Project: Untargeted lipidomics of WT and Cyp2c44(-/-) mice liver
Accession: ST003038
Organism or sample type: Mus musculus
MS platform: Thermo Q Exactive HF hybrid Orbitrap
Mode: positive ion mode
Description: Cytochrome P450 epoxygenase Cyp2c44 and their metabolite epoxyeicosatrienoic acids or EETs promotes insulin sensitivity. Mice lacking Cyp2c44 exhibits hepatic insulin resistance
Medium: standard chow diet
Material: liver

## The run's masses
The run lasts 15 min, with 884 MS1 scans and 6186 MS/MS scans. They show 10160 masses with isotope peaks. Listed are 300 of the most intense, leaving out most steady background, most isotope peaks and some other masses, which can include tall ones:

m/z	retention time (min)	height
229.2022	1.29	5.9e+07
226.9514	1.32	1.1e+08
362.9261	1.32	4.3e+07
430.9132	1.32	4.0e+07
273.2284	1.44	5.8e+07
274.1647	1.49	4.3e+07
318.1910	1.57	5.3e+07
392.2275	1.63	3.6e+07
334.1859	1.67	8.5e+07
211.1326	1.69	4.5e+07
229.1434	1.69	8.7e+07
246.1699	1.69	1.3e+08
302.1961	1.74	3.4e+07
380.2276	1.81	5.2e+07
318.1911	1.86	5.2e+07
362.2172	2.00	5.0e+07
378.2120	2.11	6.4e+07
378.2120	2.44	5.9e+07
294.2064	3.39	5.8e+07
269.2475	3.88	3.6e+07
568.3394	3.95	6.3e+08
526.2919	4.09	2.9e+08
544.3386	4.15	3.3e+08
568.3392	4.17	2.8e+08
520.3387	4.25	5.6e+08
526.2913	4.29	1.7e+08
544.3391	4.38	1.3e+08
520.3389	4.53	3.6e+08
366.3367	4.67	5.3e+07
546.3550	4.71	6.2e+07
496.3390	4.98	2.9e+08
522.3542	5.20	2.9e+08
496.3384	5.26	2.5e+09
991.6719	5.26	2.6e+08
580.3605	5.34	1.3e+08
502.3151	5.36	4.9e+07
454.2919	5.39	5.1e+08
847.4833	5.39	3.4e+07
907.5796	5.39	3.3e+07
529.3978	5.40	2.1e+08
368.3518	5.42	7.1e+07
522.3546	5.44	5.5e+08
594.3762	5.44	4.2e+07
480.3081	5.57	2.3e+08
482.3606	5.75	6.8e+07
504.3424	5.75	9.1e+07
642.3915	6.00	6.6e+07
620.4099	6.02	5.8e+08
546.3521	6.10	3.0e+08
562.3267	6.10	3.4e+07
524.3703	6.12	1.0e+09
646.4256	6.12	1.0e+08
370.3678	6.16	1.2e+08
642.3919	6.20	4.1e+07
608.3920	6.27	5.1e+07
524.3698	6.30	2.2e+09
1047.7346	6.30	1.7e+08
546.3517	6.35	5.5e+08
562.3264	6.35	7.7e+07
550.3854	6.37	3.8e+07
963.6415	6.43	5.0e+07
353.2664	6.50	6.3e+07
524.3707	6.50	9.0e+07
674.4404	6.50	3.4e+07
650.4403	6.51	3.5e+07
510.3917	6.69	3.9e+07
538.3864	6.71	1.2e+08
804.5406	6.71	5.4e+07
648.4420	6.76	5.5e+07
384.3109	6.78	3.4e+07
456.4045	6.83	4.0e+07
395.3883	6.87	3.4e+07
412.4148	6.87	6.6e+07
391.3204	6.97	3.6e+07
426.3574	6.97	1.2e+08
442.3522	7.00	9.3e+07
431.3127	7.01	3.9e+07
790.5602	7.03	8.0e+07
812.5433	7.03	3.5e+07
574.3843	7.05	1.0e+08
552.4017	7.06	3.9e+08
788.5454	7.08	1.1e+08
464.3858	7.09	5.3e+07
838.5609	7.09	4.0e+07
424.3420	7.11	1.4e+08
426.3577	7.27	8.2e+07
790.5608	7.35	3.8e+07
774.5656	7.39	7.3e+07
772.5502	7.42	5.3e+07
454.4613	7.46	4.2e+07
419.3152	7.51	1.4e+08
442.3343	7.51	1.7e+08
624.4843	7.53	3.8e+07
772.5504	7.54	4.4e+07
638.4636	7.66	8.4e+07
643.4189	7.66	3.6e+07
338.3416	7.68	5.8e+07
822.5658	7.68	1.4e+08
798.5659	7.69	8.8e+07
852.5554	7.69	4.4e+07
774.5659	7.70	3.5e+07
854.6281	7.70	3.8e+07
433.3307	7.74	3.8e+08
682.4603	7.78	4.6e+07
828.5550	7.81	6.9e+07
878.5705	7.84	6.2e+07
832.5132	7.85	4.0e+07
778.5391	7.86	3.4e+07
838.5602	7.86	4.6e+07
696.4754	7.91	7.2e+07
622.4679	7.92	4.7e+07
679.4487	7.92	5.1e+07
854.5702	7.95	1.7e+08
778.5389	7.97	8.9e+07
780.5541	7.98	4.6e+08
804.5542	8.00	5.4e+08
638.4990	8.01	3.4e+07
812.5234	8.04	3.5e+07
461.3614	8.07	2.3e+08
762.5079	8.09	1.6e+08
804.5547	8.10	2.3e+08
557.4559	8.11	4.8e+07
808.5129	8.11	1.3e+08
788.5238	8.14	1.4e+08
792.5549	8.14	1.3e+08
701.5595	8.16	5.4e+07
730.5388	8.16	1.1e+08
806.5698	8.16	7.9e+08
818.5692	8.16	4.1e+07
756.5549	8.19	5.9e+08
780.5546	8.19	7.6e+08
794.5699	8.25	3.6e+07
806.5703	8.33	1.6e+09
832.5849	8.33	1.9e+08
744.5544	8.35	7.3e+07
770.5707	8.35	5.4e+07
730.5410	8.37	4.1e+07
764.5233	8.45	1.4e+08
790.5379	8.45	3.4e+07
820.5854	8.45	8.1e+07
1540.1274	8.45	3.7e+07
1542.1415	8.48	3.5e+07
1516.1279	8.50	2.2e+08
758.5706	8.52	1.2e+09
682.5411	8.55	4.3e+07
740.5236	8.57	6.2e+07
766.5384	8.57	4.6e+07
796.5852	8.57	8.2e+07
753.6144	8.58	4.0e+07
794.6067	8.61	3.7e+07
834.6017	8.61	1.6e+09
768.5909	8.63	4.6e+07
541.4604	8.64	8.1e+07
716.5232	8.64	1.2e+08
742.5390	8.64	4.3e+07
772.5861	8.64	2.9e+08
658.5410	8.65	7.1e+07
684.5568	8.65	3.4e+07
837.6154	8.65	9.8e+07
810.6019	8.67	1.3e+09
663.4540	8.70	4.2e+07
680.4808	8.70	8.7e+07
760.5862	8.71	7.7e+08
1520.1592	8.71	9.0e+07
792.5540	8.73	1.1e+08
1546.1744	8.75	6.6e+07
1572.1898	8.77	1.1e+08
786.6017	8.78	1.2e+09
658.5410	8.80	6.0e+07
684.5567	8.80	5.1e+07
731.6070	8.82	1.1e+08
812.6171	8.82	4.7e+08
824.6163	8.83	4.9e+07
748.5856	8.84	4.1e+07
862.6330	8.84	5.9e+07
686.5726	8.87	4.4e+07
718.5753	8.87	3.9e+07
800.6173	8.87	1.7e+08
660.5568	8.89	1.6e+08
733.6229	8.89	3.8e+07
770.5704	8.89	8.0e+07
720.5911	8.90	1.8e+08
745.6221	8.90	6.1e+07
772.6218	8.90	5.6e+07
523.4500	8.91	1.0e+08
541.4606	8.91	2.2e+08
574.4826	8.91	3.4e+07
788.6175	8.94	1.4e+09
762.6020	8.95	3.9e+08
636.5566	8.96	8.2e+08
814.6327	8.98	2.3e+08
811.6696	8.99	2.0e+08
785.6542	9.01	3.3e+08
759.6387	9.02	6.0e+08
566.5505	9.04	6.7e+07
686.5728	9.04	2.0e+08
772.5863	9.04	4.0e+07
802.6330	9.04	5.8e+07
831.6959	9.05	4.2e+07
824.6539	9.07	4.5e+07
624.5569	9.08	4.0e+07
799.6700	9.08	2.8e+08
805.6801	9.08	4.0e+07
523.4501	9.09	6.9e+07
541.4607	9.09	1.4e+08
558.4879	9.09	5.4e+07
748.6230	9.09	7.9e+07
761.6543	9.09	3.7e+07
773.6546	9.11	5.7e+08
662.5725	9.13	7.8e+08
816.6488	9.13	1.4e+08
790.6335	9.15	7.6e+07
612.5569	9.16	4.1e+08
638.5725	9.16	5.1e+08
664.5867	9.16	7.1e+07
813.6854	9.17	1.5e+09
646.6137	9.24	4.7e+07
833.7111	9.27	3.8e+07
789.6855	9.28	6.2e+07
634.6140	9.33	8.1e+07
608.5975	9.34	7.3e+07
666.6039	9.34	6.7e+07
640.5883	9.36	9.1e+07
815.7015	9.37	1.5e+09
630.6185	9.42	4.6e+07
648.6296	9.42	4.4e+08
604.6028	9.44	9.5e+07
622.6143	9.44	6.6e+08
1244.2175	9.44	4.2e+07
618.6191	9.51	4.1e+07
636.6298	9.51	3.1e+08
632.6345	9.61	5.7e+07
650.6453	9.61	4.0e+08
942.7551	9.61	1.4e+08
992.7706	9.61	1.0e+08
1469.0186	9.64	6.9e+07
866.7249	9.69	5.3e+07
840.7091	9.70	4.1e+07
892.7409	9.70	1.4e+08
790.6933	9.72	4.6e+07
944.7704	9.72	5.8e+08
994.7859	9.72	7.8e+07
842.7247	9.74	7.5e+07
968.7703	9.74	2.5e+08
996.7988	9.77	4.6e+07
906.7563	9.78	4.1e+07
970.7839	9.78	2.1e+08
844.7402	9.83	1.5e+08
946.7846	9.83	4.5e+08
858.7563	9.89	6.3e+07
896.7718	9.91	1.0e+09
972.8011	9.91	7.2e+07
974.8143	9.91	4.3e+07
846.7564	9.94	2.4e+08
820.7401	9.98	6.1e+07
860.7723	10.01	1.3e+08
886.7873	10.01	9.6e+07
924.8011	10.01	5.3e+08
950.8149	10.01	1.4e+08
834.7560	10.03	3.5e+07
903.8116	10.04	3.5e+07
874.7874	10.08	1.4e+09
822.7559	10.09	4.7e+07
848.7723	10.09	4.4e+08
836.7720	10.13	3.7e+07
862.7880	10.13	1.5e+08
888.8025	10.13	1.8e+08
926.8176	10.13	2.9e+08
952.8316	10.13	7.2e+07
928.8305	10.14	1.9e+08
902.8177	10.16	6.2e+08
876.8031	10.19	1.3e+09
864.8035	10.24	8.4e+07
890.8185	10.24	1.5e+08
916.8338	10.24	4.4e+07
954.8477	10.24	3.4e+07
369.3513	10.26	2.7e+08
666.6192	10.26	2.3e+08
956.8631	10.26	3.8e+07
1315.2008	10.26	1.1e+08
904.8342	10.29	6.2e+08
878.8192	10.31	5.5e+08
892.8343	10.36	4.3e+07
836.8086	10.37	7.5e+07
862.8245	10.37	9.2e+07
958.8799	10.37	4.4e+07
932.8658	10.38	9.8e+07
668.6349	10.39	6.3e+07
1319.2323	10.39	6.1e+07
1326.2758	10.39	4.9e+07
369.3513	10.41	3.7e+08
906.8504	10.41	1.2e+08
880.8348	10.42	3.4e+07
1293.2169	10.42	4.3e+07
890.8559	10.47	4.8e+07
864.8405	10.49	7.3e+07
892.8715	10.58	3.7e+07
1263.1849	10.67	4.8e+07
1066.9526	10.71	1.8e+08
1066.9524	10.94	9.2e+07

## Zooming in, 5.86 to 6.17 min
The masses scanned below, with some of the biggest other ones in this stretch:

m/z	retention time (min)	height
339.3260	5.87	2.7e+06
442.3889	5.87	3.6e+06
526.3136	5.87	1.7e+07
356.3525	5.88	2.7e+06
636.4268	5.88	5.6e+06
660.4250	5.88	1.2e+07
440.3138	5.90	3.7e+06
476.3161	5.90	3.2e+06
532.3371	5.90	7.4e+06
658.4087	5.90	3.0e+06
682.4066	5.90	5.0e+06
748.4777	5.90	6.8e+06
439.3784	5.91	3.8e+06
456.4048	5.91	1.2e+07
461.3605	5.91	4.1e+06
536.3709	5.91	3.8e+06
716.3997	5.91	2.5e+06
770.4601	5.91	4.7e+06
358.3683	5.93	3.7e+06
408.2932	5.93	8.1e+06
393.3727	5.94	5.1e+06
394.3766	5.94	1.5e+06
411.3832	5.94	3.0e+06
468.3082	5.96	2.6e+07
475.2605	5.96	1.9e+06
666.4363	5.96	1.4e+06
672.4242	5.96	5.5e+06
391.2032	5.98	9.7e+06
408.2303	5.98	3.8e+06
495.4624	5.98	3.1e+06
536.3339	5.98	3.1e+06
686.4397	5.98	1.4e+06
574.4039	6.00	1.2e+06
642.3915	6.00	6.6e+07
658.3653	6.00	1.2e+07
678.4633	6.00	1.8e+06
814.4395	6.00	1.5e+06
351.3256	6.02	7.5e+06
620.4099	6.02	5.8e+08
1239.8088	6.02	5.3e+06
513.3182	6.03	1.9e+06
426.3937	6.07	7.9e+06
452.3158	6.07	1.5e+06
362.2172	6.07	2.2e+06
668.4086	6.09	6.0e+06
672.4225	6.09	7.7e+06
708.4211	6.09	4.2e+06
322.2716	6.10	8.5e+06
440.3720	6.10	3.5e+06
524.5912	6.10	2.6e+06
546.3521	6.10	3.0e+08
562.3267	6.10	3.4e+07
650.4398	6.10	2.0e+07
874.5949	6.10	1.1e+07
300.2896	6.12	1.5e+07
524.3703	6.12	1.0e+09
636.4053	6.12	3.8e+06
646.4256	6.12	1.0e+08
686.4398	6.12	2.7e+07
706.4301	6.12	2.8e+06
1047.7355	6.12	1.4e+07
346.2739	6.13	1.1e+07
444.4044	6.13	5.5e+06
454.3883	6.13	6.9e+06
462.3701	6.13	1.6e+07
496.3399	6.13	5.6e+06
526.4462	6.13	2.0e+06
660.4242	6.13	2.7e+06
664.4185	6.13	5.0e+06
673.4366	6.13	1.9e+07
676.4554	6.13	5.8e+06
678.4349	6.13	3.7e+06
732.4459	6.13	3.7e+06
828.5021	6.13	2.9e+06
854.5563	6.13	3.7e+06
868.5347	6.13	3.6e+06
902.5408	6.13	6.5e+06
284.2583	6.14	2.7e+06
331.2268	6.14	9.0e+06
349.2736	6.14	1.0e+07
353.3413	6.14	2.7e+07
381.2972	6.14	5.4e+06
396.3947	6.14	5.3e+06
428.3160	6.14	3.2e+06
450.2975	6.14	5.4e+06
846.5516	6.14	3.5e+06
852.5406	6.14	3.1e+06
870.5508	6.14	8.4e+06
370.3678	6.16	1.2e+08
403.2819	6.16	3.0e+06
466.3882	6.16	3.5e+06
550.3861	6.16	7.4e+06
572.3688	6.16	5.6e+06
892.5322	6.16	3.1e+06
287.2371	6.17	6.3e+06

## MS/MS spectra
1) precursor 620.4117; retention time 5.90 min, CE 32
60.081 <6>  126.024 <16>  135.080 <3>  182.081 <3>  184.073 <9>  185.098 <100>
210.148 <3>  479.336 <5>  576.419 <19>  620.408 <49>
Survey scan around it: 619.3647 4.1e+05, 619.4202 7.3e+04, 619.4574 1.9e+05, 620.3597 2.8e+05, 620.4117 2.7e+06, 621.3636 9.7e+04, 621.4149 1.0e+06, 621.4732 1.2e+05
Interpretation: Mass differences fit CO2 to 576.419. Fragments with one fitting formula: 60.081 C3H10N+.

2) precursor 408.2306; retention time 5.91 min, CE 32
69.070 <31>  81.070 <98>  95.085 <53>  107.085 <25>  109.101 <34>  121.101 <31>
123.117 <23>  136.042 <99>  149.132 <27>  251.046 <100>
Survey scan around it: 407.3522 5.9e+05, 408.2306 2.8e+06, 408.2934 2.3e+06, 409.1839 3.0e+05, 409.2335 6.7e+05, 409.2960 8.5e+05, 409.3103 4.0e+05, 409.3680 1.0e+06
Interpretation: Likely formula C22H31O4P ([M+NH4]+, ion C22H35NO4P+). (p = 0.78) The spectrum may be mixed.
Peaks: 69.070 C5H9+; 81.070 C6H9+; 95.085 C7H11+; 107.085 C8H11+; 109.101 C8H13+; 149.132 C11H17+; 251.046 C12H12O4P+
Structure candidates for C22H31O4P [M+NH4]+, most likely first: 10% Isodecyl diphenyl phosphate, CC(C)CCCCCCCOP(=O)(Oc1ccccc1)Oc1ccccc1; 90% something else

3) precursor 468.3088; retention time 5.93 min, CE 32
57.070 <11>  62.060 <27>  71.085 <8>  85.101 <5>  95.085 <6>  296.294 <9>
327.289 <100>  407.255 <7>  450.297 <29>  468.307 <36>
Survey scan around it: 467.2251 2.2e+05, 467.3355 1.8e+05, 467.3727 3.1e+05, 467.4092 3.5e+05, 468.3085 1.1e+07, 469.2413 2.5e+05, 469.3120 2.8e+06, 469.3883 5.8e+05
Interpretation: LPE 17:0, C22H46NO7P, [M+H]+; lysophosphatidylethanolamine by its class-specific fragments.
Peaks: 57.070 C4H9+; 62.060 C2H8NO+; 71.085 C5H11+; 85.101 C6H13+; 95.085 C7H11+; 296.294 C19H38NO+; 327.289 C20H39O3+; 407.255 C20H40O6P+ (loss of C2H7NO); 450.297 C22H45NO6P+ (loss of H2O); 468.307 C22H47NO7P+ (precursor)

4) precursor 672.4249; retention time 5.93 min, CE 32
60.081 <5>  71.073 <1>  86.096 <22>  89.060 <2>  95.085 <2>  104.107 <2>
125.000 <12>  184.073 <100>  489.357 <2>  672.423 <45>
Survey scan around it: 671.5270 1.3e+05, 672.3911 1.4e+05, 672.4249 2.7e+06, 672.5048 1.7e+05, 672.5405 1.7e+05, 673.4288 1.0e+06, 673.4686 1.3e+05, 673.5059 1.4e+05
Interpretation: The ion is C35H63NO9P+. (p = 0.96). Class: Glycerophospholipids.
Peaks: 60.081 C3H10N+; 86.096 C5H12N+; 125.000 C2H6O4P+; 184.073 C5H15NO4P+; 672.423 C35H63NO9P+ (precursor)

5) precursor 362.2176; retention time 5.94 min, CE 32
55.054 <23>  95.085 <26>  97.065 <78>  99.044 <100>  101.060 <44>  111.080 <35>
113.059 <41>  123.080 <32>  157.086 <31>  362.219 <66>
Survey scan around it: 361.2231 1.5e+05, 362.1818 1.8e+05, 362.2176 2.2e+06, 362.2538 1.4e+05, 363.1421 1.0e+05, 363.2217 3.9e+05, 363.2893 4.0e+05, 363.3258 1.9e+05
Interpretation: Likely formula C17H28O7 ([M+NH4]+, ion C17H32NO7+). A better scan would help confirm this. (p = 0.75).
Peaks: 55.054 C4H7+; 95.085 C7H11+; 97.065 C6H9O+; 99.044 C5H7O2+; 101.060 C5H9O2+; 111.080 C7H11O+; 113.059 C6H9O2+; 157.086 C8H13O3+; 362.219 C17H32NO7+ (precursor)

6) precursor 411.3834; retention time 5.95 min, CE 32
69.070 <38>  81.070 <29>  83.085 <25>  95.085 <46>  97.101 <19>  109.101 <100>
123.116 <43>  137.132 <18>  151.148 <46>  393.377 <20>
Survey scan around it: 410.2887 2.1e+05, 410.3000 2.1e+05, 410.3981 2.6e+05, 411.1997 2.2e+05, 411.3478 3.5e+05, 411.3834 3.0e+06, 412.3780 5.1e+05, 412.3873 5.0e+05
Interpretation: Best ion formula, uncertain: C26H51O3+. (p = 0.56).
Peaks: 69.070 C5H9+; 81.070 C6H9+; 83.085 C6H11+; 95.085 C7H11+; 97.101 C7H13+; 109.101 C8H13+; 137.132 C10H17+; 151.148 C11H19+

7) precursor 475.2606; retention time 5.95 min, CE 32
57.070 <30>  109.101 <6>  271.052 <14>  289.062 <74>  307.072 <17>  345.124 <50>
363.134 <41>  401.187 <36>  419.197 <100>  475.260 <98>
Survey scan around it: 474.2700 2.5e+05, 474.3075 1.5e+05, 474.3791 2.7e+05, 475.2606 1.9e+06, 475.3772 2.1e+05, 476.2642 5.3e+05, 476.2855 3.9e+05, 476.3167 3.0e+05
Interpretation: Mass differences fit C4H8 to 419.197. Fragments with one fitting formula: 109.101 C8H13+, 57.070 C4H9+.

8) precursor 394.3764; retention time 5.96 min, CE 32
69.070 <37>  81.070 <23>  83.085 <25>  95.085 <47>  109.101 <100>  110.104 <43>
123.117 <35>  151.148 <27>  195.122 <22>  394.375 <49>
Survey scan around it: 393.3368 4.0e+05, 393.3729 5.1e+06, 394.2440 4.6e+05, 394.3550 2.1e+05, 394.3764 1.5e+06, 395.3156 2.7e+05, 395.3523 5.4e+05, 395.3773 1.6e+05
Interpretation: Fragments with one fitting formula: 151.148 C11H19+, 109.101 C8H13+, 95.085 C7H11+, 83.085 C6H11+, 81.070 C6H9+, 69.070 C5H9+.

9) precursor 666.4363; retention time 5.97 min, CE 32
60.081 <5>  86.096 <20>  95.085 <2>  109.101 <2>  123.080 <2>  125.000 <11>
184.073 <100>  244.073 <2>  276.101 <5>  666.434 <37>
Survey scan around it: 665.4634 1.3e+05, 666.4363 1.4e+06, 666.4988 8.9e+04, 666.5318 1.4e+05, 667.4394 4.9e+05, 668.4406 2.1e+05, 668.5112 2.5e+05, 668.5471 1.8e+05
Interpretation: A weak lead: PC 25:1;O2, C33H64NO10P, [M+H]+. (p = 0.69).
Peaks: 60.081 C3H10N+; 86.096 C5H12N+; 125.000 C2H6O4P+; 184.073 C5H15NO4P+; 666.434 C33H65NO10P+ (precursor)

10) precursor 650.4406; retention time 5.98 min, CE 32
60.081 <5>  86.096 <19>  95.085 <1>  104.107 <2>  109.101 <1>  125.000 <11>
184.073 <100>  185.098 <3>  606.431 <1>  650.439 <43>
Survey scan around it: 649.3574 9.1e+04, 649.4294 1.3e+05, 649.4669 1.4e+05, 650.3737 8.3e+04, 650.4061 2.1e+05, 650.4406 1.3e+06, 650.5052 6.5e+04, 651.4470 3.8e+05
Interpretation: Likely the lipid PC 25:1;O (C33H65NO9P, [M]+). (p = 0.70).
Peaks: 60.081 C3H10N+; 86.096 C5H12N+; 125.000 C2H6O4P+; 184.073 C5H15NO4P+; 650.439 C33H65NO9P+ (precursor)

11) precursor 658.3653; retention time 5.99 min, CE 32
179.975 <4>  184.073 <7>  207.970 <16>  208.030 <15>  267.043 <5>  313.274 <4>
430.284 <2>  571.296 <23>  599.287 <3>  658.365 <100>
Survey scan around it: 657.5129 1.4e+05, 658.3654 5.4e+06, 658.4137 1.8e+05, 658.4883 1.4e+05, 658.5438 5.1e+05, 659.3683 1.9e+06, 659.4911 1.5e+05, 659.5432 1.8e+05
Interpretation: Unknown.

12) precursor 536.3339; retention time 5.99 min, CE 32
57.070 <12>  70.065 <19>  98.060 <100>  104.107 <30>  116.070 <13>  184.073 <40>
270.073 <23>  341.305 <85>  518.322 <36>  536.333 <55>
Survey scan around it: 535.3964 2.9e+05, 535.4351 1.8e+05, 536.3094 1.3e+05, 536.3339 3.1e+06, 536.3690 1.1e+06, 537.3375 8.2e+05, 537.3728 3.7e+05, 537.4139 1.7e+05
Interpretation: Mass differences fit H2O to 518.322. Tentative formulas, best first: C26H51NO8P+, score 0.64; C28H46N3O7+, score 0.29. The first would be C26H50NO8P as [M+H]+. Under C26H51NO8P+: assigned ions: 518.322 C26H49NO7P+, 341.305 C21H41O3+, 270.073 C8H17NO7P+, 184.073 C5H15NO4P+, 116.070 C5H10NO2+, 104.107 C5H14NO+, 98.060 C5H8NO+, 70.065 C4H8N+, 57.070 C4H9+.

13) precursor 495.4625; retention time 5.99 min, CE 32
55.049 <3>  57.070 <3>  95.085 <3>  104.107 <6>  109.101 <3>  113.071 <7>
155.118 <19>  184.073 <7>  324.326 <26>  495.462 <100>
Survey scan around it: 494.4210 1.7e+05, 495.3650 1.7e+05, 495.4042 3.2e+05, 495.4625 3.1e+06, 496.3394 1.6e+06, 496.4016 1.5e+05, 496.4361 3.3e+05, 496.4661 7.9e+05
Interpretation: Best formula C29H58N4O2 as [M+H]+; not identified further.
Peaks: 57.070 C4H9+; 95.085 C7H11+; 104.107 C5H14NO+; 109.101 C8H13+; 113.071 C5H9N2O+; 155.118 C8H15N2O+; 324.326 C21H42NO+; 495.462 C29H59N4O2+ (precursor)

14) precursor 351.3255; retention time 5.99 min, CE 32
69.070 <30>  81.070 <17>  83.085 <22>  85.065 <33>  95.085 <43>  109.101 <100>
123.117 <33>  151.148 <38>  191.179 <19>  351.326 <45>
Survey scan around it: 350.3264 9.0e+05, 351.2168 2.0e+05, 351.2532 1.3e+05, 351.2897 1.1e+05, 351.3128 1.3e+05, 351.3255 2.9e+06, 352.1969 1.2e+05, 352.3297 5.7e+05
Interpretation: Best ion formula, uncertain: C23H43O2+. (p = 0.79).
Peaks: 69.070 C5H9+; 81.070 C6H9+; 83.085 C6H11+; 85.065 C5H9O+; 95.085 C7H11+; 109.101 C8H13+; 151.148 C11H19+; 191.179 C14H23+; 351.326 C23H43O2+ (precursor)

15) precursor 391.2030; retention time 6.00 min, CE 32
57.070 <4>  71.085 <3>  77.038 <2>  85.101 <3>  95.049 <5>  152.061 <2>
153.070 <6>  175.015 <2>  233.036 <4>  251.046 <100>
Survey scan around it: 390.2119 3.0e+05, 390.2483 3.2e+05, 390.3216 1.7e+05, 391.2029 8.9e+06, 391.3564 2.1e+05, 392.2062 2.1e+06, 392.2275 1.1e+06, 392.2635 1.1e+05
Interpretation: Comes out with scan 2, and the two masses fit one molecule, C22H31O4P, as [M+NH4]+ there and [M+H]+ here. Level 2: Isodecyl diphenyl phosphate | C22H31O4P | [M+H]+ | CC(C)CCCCCCCOP(=O)(Oc1ccccc1)Oc1ccccc1 Stereochemistry is not determined.
Peaks: 57.070 C4H9+ (*CC(C)C); 71.085 C5H11+ (*CCC(C)C); 77.038 C6H5+ phenyl; 85.101 C6H13+; 95.049 C6H7O+ (*Oc1ccccc1); 153.070 C12H9+; 175.015 C6H8O4P+; 233.036 C12H10O3P+ (*P(=O)(Oc1ccccc1)Oc1ccccc1); 251.046 C12H12O4P+ (*OP(=O)(Oc1ccccc1)Oc1ccccc1)

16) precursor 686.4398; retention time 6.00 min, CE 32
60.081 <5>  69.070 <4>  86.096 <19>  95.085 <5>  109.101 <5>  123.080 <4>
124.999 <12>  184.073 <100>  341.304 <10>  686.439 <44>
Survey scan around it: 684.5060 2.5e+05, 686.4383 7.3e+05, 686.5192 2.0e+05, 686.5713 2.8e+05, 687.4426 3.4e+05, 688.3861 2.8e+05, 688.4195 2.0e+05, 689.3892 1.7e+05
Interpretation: Best ion formula, uncertain: C36H65NO9P+. (p = 0.63).
Peaks: 60.081 C3H10N+; 69.070 C5H9+; 86.096 C5H12N+; 95.085 C7H11+; 109.101 C8H13+; 124.999 C2H6O4P+; 184.073 C5H15NO4P+; 341.304 C21H41O3+; 686.439 C36H65NO9P+ (precursor)

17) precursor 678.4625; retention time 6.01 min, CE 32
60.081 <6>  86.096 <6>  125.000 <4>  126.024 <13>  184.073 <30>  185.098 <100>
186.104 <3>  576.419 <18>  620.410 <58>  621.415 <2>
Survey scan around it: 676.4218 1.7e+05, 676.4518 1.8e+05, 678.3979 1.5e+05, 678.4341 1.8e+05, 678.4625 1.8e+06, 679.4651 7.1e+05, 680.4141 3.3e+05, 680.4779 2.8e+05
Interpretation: Best ion formula, uncertain: C35H67NO9P+. What was isolated is the M+2 isotope of that ion.

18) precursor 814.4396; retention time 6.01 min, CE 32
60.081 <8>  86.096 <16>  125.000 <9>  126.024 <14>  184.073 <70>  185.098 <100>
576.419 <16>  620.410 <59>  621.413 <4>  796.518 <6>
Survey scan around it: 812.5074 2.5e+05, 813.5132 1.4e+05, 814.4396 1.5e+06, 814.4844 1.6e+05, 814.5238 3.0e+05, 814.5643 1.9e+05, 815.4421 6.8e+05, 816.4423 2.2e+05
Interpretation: Fragments with one fitting formula: 86.096 C5H12N+, 60.081 C3H10N+.

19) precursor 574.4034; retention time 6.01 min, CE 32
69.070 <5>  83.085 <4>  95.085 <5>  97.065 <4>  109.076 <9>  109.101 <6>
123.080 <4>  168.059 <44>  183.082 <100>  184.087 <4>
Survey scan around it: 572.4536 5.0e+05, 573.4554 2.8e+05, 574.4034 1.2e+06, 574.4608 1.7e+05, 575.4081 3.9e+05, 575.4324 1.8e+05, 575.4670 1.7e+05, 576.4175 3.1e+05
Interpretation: Fragments with one fitting formula: 109.101 C8H13+, 109.076 C6H9N2+, 95.085 C7H11+, 69.070 C5H9+.

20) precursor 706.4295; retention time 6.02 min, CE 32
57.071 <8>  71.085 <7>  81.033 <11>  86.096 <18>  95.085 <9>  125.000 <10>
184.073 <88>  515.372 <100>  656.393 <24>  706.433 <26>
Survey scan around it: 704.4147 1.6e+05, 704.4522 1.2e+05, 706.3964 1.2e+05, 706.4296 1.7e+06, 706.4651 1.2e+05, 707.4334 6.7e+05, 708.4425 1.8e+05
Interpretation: Fragments with one fitting formula: 95.085 C7H11+, 86.096 C5H12N+, 71.085 C5H11+, 57.071 C4H9+. Tentative formulas, best first: C35H65NO11P+, score 0.35.

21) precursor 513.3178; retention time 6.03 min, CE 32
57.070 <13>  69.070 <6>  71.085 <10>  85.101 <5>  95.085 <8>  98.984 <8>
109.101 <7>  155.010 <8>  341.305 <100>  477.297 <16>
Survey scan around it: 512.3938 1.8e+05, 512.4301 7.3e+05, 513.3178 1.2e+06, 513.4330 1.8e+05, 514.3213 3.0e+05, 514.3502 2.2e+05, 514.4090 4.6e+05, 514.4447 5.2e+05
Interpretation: Likely the lipid LPG 18:0 (C24H49O9P, [M+H]+). (p = 0.71).
Peaks: 57.070 C4H9+; 69.070 C5H9+; 71.085 C5H11+; 85.101 C6H13+; 95.085 C7H11+; 98.984 H4O4P+; 109.101 C8H13+; 155.010 C3H8O5P+; 341.305 C21H41O3+; 477.297 C24H46O7P+ (loss of 2 H2O)

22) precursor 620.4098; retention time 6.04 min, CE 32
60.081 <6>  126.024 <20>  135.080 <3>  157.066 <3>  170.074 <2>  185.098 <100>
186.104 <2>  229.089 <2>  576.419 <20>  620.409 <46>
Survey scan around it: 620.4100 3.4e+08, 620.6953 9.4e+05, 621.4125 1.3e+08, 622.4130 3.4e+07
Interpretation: Mass differences fit CO2 to 576.419. Fragments with one fitting formula: 60.081 C3H10N+.

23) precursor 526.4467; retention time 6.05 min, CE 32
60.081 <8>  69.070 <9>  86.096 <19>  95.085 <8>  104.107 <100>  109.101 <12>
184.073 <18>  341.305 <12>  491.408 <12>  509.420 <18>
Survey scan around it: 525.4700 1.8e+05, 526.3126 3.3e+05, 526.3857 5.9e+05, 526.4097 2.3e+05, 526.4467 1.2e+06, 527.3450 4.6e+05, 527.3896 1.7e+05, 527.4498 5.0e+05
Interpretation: Best ion formula, uncertain: C31H60NO5+. (p = 0.68) The spectrum may be mixed.
Peaks: 69.070 C5H9+; 95.085 C7H11+; 109.101 C8H13+; 341.305 C21H41O3+; 491.408 C31H55O4+ (loss of H2O + NH3); 509.420 C31H57O5+ (loss of NH3)

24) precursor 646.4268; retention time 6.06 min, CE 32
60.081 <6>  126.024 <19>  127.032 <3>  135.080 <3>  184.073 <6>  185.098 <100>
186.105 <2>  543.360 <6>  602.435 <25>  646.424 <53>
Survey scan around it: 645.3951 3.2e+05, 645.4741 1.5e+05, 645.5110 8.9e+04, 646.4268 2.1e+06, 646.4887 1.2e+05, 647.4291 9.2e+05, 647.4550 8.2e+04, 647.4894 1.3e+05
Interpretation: Mass differences fit CO2 to 602.435. Fragments with one fitting formula: 60.081 C3H10N+.

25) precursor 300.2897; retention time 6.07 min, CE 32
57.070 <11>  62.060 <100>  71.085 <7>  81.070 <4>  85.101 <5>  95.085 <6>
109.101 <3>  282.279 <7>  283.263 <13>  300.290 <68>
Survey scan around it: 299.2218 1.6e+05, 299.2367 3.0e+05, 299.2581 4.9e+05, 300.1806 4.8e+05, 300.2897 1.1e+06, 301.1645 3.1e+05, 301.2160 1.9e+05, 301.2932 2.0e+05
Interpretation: Neutral formula C18H37NO2 ([M+H]+); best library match Palmitoylethanolamide, SMILES C(CCC)CCCCCCCCCCCC(=O)NCCO. Chain isomers are possible.
Peaks: 57.070 C4H9+; 62.060 C2H8NO+; 71.085 C5H11+; 81.070 C6H9+; 85.101 C6H13+; 95.085 C7H11+; 109.101 C8H13+; 282.279 C18H36NO+ (loss of H2O); 283.263 C18H35O2+ (loss of NH3); 300.290 C18H38NO2+ (precursor)

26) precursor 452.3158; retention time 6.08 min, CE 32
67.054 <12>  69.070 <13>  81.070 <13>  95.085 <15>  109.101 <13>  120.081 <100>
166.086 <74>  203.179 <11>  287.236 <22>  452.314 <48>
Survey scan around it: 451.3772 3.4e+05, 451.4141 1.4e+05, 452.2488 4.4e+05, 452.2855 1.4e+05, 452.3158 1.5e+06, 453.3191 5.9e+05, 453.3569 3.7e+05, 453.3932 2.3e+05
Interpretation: Likely formula C29H41NO3 ([M+H]+, ion C29H42NO3+). (p = 0.95). Class: Carboxylic acids and derivatives.
Peaks: 67.054 C5H7+; 69.070 C5H9+; 81.070 C6H9+; 95.085 C7H11+; 109.101 C8H13+; 120.081 C8H10N+; 166.086 C9H12NO2+; 203.179 C15H23+; 287.236 C20H31O+; 452.314 C29H42NO3+ (precursor)

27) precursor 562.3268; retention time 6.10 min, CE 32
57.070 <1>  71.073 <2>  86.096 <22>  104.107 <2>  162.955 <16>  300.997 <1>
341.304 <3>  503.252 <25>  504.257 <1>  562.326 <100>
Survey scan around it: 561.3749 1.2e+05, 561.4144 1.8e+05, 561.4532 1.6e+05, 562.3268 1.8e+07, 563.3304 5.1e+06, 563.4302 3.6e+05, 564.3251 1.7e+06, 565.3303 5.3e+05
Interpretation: Likely the lipid LPC 18:0 (C26H54NO7P, [M+K]+). (p = 0.78).
Peaks: 57.070 C4H9+; 86.096 C5H12N+; 104.107 C5H14NO+; 162.955 C2H5KO4P+; 341.304 C21H41O3+; 503.252 C23H45KO7P+ (loss of C3H9N); 562.326 C26H54KNO7P+ (precursor)

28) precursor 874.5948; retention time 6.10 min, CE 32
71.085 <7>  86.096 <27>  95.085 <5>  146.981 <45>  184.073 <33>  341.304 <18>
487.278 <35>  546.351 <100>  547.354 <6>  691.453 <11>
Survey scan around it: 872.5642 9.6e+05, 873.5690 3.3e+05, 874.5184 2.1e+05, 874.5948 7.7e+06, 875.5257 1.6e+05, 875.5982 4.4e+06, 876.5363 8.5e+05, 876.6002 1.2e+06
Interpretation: Fragments with one fitting formula: 95.085 C7H11+, 86.096 C5H12N+, 71.085 C5H11+.

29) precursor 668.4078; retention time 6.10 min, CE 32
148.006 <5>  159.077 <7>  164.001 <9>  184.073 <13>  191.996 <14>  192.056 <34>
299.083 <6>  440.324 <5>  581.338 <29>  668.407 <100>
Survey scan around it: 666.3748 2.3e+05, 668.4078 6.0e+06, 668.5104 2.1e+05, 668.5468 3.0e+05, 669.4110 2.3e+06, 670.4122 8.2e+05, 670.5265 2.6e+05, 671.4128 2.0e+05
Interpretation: Not annotated.

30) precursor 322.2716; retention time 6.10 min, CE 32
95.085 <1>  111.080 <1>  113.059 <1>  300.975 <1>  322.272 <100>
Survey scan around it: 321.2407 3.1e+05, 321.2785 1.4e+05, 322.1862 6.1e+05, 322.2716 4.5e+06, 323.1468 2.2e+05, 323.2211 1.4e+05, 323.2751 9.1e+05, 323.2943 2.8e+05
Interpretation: Comes out with scan 25, and together they fit one molecule, C18H37NO2, as [M+H]+ there and [M+Na]+ here. That would make the ion C18H37NNaO2+.
Peaks: 95.085 C7H11+; 111.080 C7H11O+; 113.059 C6H9O2+; 322.272 C18H37NNaO2+ (precursor)

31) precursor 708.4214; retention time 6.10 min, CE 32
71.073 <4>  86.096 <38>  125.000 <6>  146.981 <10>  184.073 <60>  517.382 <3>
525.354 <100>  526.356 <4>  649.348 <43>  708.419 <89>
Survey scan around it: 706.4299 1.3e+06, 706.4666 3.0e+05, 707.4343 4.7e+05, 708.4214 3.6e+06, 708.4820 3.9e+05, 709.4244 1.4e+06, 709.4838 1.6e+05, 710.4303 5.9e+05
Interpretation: Best ion formula, uncertain: C36H64NNaO9P+. (p = 0.65).
Peaks: 86.096 C5H12N+; 146.981 C2H5NaO4P+; 649.348 C33H55NaO9P+ (loss of C3H9N); 708.419 C36H64NNaO9P+ (precursor)
Structure candidates for C36H64NO9P [M+Na]+, most likely first: 13% CCCCCCCCCCCCCCCC(=O)OCC(COP(=O)([O-])OCC[N+](C)(C)C)OC(=O)CCCCCOc1ccccc1 (in silico); 87% something else

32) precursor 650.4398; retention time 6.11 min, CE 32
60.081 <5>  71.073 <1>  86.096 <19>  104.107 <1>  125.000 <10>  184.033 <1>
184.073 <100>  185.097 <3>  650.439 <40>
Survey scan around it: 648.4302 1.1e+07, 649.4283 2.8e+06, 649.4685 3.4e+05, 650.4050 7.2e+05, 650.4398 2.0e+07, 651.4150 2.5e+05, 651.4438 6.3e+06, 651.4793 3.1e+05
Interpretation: Likely the lipid PC 25:1;O (C33H65NO9P, [M]+). (p = 0.70).
Peaks: 60.081 C3H10N+; 86.096 C5H12N+; 125.000 C2H6O4P+; 184.073 C5H15NO4P+; 650.439 C33H65NO9P+ (precursor)

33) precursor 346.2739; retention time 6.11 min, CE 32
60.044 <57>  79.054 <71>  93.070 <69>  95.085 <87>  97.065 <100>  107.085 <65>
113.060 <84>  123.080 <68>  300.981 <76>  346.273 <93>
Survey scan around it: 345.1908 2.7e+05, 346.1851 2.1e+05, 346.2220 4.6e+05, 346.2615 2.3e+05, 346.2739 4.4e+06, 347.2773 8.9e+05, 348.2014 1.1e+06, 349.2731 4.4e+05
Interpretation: The ion is C22H36NO2+. A better scan would help confirm this. (p = 0.95).
Peaks: 60.044 C2H6NO+; 79.054 C6H7+; 93.070 C7H9+; 95.085 C7H11+; 97.065 C6H9O+; 107.085 C8H11+; 113.060 C6H9O2+; 346.273 C22H36NO2+ (precursor)

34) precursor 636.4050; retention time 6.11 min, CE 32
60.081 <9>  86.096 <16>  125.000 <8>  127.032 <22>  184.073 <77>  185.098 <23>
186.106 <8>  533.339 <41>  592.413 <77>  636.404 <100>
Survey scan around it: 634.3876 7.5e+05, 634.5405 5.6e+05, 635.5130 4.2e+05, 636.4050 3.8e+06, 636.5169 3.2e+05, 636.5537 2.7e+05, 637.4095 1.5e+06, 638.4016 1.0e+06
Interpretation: Mass differences fit CO2 to 592.413. Fragments with one fitting formula: 86.096 C5H12N+, 60.081 C3H10N+.

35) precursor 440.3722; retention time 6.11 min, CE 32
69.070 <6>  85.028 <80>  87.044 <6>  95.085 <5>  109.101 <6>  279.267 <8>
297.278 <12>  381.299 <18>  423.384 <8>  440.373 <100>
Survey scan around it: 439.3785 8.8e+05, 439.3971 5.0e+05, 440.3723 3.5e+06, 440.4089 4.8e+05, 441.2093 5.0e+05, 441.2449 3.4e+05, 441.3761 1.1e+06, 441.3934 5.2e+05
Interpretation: Lipid: CAR 19:1 (C26H49NO4, [M+H]+). The chain is known only by its carbons and double bonds.
Peaks: 69.070 C5H9+; 85.028 C4H5O2+; 87.044 C4H7O2+; 95.085 C7H11+; 109.101 C8H13+; 279.267 C19H35O+; 297.278 C19H37O2+; 381.299 C23H41O4+ (loss of C3H9N); 440.373 C26H50NO4+ (precursor)

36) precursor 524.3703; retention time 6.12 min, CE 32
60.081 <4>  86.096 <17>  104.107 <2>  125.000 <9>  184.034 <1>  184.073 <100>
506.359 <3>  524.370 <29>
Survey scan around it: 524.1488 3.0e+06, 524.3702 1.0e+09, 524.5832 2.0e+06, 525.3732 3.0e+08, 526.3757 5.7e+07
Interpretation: Appears at about the same time as scan 27, and the two masses fit one molecule, C26H54NO7P, as [M+K]+ there and [M+H]+ here. Lipid: LPC 18:0 (C26H54NO7P, [M+H]+). Branching and the place of the chain on the backbone are not determined.
Peaks: 86.096 C5H12N+; 125.000 C2H6O4P+; 184.073 C5H15NO4P+; 524.370 C26H55NO7P+ (precursor)

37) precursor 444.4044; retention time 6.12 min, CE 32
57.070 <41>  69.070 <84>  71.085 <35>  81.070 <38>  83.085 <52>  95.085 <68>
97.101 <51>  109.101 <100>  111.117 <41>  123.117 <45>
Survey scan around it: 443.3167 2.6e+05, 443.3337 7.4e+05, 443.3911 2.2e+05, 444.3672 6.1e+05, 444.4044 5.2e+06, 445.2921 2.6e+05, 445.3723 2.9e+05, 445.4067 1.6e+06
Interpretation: Likely formula C26H50O4 ([M+NH4]+, ion C26H54NO4+). (p = 0.81).
Peaks: 57.070 C4H9+; 69.070 C5H9+; 71.085 C5H11+; 81.070 C6H9+; 83.085 C6H11+; 95.085 C7H11+; 97.101 C7H13+; 109.101 C8H13+; 111.117 C8H15+

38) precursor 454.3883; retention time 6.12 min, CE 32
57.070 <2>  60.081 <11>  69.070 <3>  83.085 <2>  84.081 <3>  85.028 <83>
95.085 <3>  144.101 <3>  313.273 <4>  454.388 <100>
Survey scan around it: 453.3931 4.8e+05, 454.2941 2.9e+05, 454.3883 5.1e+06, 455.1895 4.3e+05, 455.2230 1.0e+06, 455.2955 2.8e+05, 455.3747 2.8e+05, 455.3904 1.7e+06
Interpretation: Level 3: CAR 20:1 | C27H51NO4 | [M+H]+.
Peaks: 60.081 C3H10N+; 85.028 C4H5O2+; 313.273 C19H37O3+; 454.388 C27H52NO4+ (precursor)

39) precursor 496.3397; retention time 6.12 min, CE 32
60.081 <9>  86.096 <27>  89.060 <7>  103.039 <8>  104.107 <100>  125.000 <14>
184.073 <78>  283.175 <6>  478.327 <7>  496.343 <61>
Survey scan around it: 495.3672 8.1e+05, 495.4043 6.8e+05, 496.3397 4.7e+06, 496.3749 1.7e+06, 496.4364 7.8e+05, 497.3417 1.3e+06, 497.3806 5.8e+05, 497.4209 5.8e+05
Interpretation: Fragments are those of a lysophosphatidylcholine. Mass fits LPC 16:0, C24H50NO7P, as [M+H]+.
Peaks: 60.081 C3H10N+; 86.096 C5H12N+; 103.039 C4H7O3+; 104.107 C5H14NO+; 125.000 C2H6O4P+; 184.073 C5H15NO4P+; 478.327 C24H49NO6P+ (loss of H2O); 496.343 C24H51NO7P+ (precursor)

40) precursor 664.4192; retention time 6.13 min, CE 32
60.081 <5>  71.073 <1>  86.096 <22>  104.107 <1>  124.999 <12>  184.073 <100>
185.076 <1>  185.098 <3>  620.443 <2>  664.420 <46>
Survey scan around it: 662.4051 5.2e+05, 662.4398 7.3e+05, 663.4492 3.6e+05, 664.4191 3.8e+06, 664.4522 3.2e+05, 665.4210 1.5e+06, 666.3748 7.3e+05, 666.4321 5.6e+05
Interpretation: Best ion formula, uncertain: C33H63NO10P+.
Peaks: 60.081 C3H10N+; 86.096 C5H12N+; 124.999 C2H6O4P+; 184.073 C5H15NO4P+; 664.420 C33H63NO10P+ (precursor)

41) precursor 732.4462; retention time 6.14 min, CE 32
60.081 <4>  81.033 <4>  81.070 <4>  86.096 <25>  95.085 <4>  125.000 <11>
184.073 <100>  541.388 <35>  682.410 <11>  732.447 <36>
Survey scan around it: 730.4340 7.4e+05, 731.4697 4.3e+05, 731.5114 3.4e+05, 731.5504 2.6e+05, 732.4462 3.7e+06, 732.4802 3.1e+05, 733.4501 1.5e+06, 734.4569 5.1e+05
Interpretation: Formula only (level 4): C37H66NO11P, [M+H]+.
Peaks: 60.081 C3H10N+; 81.033 C5H5O+; 81.070 C6H9+; 86.096 C5H12N+; 95.085 C7H11+; 125.000 C2H6O4P+; 184.073 C5H15NO4P+; 682.410 C36H61NO9P+; 732.447 C37H67NO11P+ (precursor)

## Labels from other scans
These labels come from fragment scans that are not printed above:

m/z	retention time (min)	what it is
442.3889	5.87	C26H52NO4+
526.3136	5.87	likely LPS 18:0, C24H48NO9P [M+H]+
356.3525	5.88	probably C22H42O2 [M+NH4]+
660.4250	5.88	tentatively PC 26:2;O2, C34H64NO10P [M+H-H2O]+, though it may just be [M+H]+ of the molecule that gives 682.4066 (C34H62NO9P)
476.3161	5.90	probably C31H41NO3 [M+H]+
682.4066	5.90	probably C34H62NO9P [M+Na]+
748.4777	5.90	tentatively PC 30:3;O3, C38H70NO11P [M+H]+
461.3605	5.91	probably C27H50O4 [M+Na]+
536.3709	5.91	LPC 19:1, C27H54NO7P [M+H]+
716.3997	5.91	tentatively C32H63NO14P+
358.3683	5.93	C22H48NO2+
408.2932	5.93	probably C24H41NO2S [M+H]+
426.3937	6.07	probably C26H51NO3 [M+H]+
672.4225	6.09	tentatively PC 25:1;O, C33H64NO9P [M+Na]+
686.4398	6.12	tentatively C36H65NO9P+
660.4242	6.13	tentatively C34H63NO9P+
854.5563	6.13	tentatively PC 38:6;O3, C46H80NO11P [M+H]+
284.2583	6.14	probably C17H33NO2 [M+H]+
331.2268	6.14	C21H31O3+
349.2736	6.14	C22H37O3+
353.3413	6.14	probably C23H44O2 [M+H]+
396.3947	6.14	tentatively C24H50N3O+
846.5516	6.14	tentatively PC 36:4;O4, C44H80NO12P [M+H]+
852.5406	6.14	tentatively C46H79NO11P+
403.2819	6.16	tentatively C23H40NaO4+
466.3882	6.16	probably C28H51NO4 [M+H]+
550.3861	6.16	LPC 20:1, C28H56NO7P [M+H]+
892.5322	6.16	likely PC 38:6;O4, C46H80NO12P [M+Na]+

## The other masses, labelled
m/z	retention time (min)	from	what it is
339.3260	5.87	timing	probably [M+H]+ of the molecule that gives 356.3525 (C22H42O2)
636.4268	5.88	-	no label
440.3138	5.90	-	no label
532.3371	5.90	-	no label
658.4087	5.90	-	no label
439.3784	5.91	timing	probably [M+H]+ of the molecule that gives 461.3605 (C27H50O4)
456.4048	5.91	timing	probably [M+NH4]+ of the molecule that gives 461.3605 (C27H50O4)
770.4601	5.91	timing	probably [M+Na]+ of the molecule that gives 748.4777 (tentatively PC 30:3;O3)
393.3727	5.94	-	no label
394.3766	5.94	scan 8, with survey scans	probably an isotope peak of 393.3727
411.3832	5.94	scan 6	tentatively C26H51O3+
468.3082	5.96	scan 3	LPE 17:0, C22H46NO7P [M+H]+
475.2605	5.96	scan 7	no label
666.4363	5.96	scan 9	tentatively PC 25:1;O2, C33H64NO10P [M+H]+
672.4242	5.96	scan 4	C35H63NO9P+
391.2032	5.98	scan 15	putatively Isodecyl diphenyl phosphate, C22H31O4P [M+H]+, usually a lab contaminant
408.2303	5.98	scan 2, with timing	probably [M+NH4]+ of the molecule that gives 391.2032 (putatively Isodecyl diphenyl phosphate), usually a lab contaminant
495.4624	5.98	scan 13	probably C29H58N4O2 [M+H]+
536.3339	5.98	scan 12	no label
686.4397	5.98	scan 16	tentatively C36H65NO9P+
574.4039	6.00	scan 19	no label
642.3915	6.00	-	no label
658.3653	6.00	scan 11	no label
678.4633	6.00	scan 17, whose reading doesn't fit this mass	no label
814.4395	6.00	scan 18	no label
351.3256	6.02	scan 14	tentatively C23H43O2+
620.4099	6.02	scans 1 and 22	no label
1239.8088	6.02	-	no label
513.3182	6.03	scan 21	likely LPG 18:0, C24H49O9P [M+H]+
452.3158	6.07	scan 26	probably C29H41NO3 [M+H]+
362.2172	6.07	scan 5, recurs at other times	probably C17H28O7 [M+NH4]+ (perhaps background, or a peak's tail)
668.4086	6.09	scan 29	no label
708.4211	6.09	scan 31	tentatively C36H64NNaO9P+
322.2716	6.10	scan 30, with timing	probably [M+Na]+ of the molecule that gives 300.2896 (putatively Palmitoylethanolamide or an isomer)
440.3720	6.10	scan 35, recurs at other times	CAR 19:1, C26H49NO4 [M+H]+ (perhaps background, or a peak's tail)
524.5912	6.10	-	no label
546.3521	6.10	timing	probably [M+Na]+ of the molecule that gives 524.3703 (LPC 18:0)
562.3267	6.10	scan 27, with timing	probably [M+K]+ of the molecule that gives 524.3703 (LPC 18:0)
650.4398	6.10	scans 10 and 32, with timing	likely PC 25:1;O, C33H65NO9P [M]+, though it may just be [M+H]+ of the molecule that gives 672.4225 (tentatively PC 25:1;O)
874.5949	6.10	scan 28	no label
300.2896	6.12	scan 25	putatively Palmitoylethanolamide or an isomer, C18H37NO2 [M+H]+
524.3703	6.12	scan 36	LPC 18:0, C26H54NO7P [M+H]+
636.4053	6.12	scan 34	no label
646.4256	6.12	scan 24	no label
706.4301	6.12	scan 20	no label
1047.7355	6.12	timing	probably [2M+H]+ of the molecule that gives 524.3703 (LPC 18:0)
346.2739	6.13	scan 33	probably C22H36NO2+
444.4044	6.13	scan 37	probably C26H50O4 [M+NH4]+
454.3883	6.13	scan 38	CAR 20:1, C27H51NO4 [M+H]+
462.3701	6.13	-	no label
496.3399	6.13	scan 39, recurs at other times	LPC 16:0, C24H50NO7P [M+H]+ (perhaps background, or a peak's tail)
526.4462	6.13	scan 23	tentatively C31H60NO5+ (the spectrum may be mixed)
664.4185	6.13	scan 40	tentatively C33H63NO10P+
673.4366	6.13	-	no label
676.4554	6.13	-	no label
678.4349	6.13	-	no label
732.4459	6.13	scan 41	probably C37H66NO11P [M+H]+
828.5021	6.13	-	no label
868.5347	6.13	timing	probably [M+Na]+ of the molecule that gives 846.5516 (tentatively PC 36:4;O4)
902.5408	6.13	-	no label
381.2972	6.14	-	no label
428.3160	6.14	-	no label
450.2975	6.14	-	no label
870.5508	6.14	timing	probably [M+H]+ of the molecule that gives 892.5322 (likely PC 38:6;O4)
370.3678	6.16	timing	probably [M+NH4]+ of the molecule that gives 353.3413 (C23H44O2)
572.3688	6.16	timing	probably [M+Na]+ of the molecule that gives 550.3861 (LPC 20:1)
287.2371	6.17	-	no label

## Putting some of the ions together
- At 5.88 min, 2 masses probably come from one molecule, C22H42O2: 356.3525 [M+NH4]+ and 339.3260 [M+H]+.
- At 5.90 min, 2 masses probably come from one molecule, tentatively PC 30:3;O3 (C38H70NO11P): 748.4777 [M+H]+ and 770.4601 [M+Na]+.
- At 5.91 min, 3 masses probably come from one molecule, C27H50O4: 461.3605 [M+Na]+, 439.3784 [M+H]+ and 456.4048 [M+NH4]+.
- At 5.98 min, 2 masses probably come from one molecule, putatively Isodecyl diphenyl phosphate (C22H31O4P), usually a lab contaminant: 391.2032 [M+H]+ and 408.2303 [M+NH4]+.
- At 6.12 min, 4 masses probably come from one molecule, LPC 18:0 (C26H54NO7P): 524.3703 [M+H]+, 546.3521 [M+Na]+, 562.3267 [M+K]+ and 1047.7355 [2M+H]+.
- At 6.12 min, 2 masses probably come from one molecule, putatively Palmitoylethanolamide or an isomer (C18H37NO2): 300.2896 [M+H]+ and 322.2716 [M+Na]+.
- At 6.14 min, 2 masses probably come from one molecule, tentatively PC 36:4;O4 (C44H80NO12P): 846.5516 [M+H]+ and 868.5347 [M+Na]+.
- At 6.14 min, 2 masses probably come from one molecule, C23H44O2: 353.3413 [M+H]+ and 370.3678 [M+NH4]+.
- At 6.16 min, 2 masses probably come from one molecule, LPC 20:1 (C28H56NO7P): 550.3861 [M+H]+ and 572.3688 [M+Na]+.
- At 6.16 min, 2 masses probably come from one molecule, likely PC 38:6;O4 (C46H80NO12P): 892.5322 [M+Na]+ and 870.5508 [M+H]+.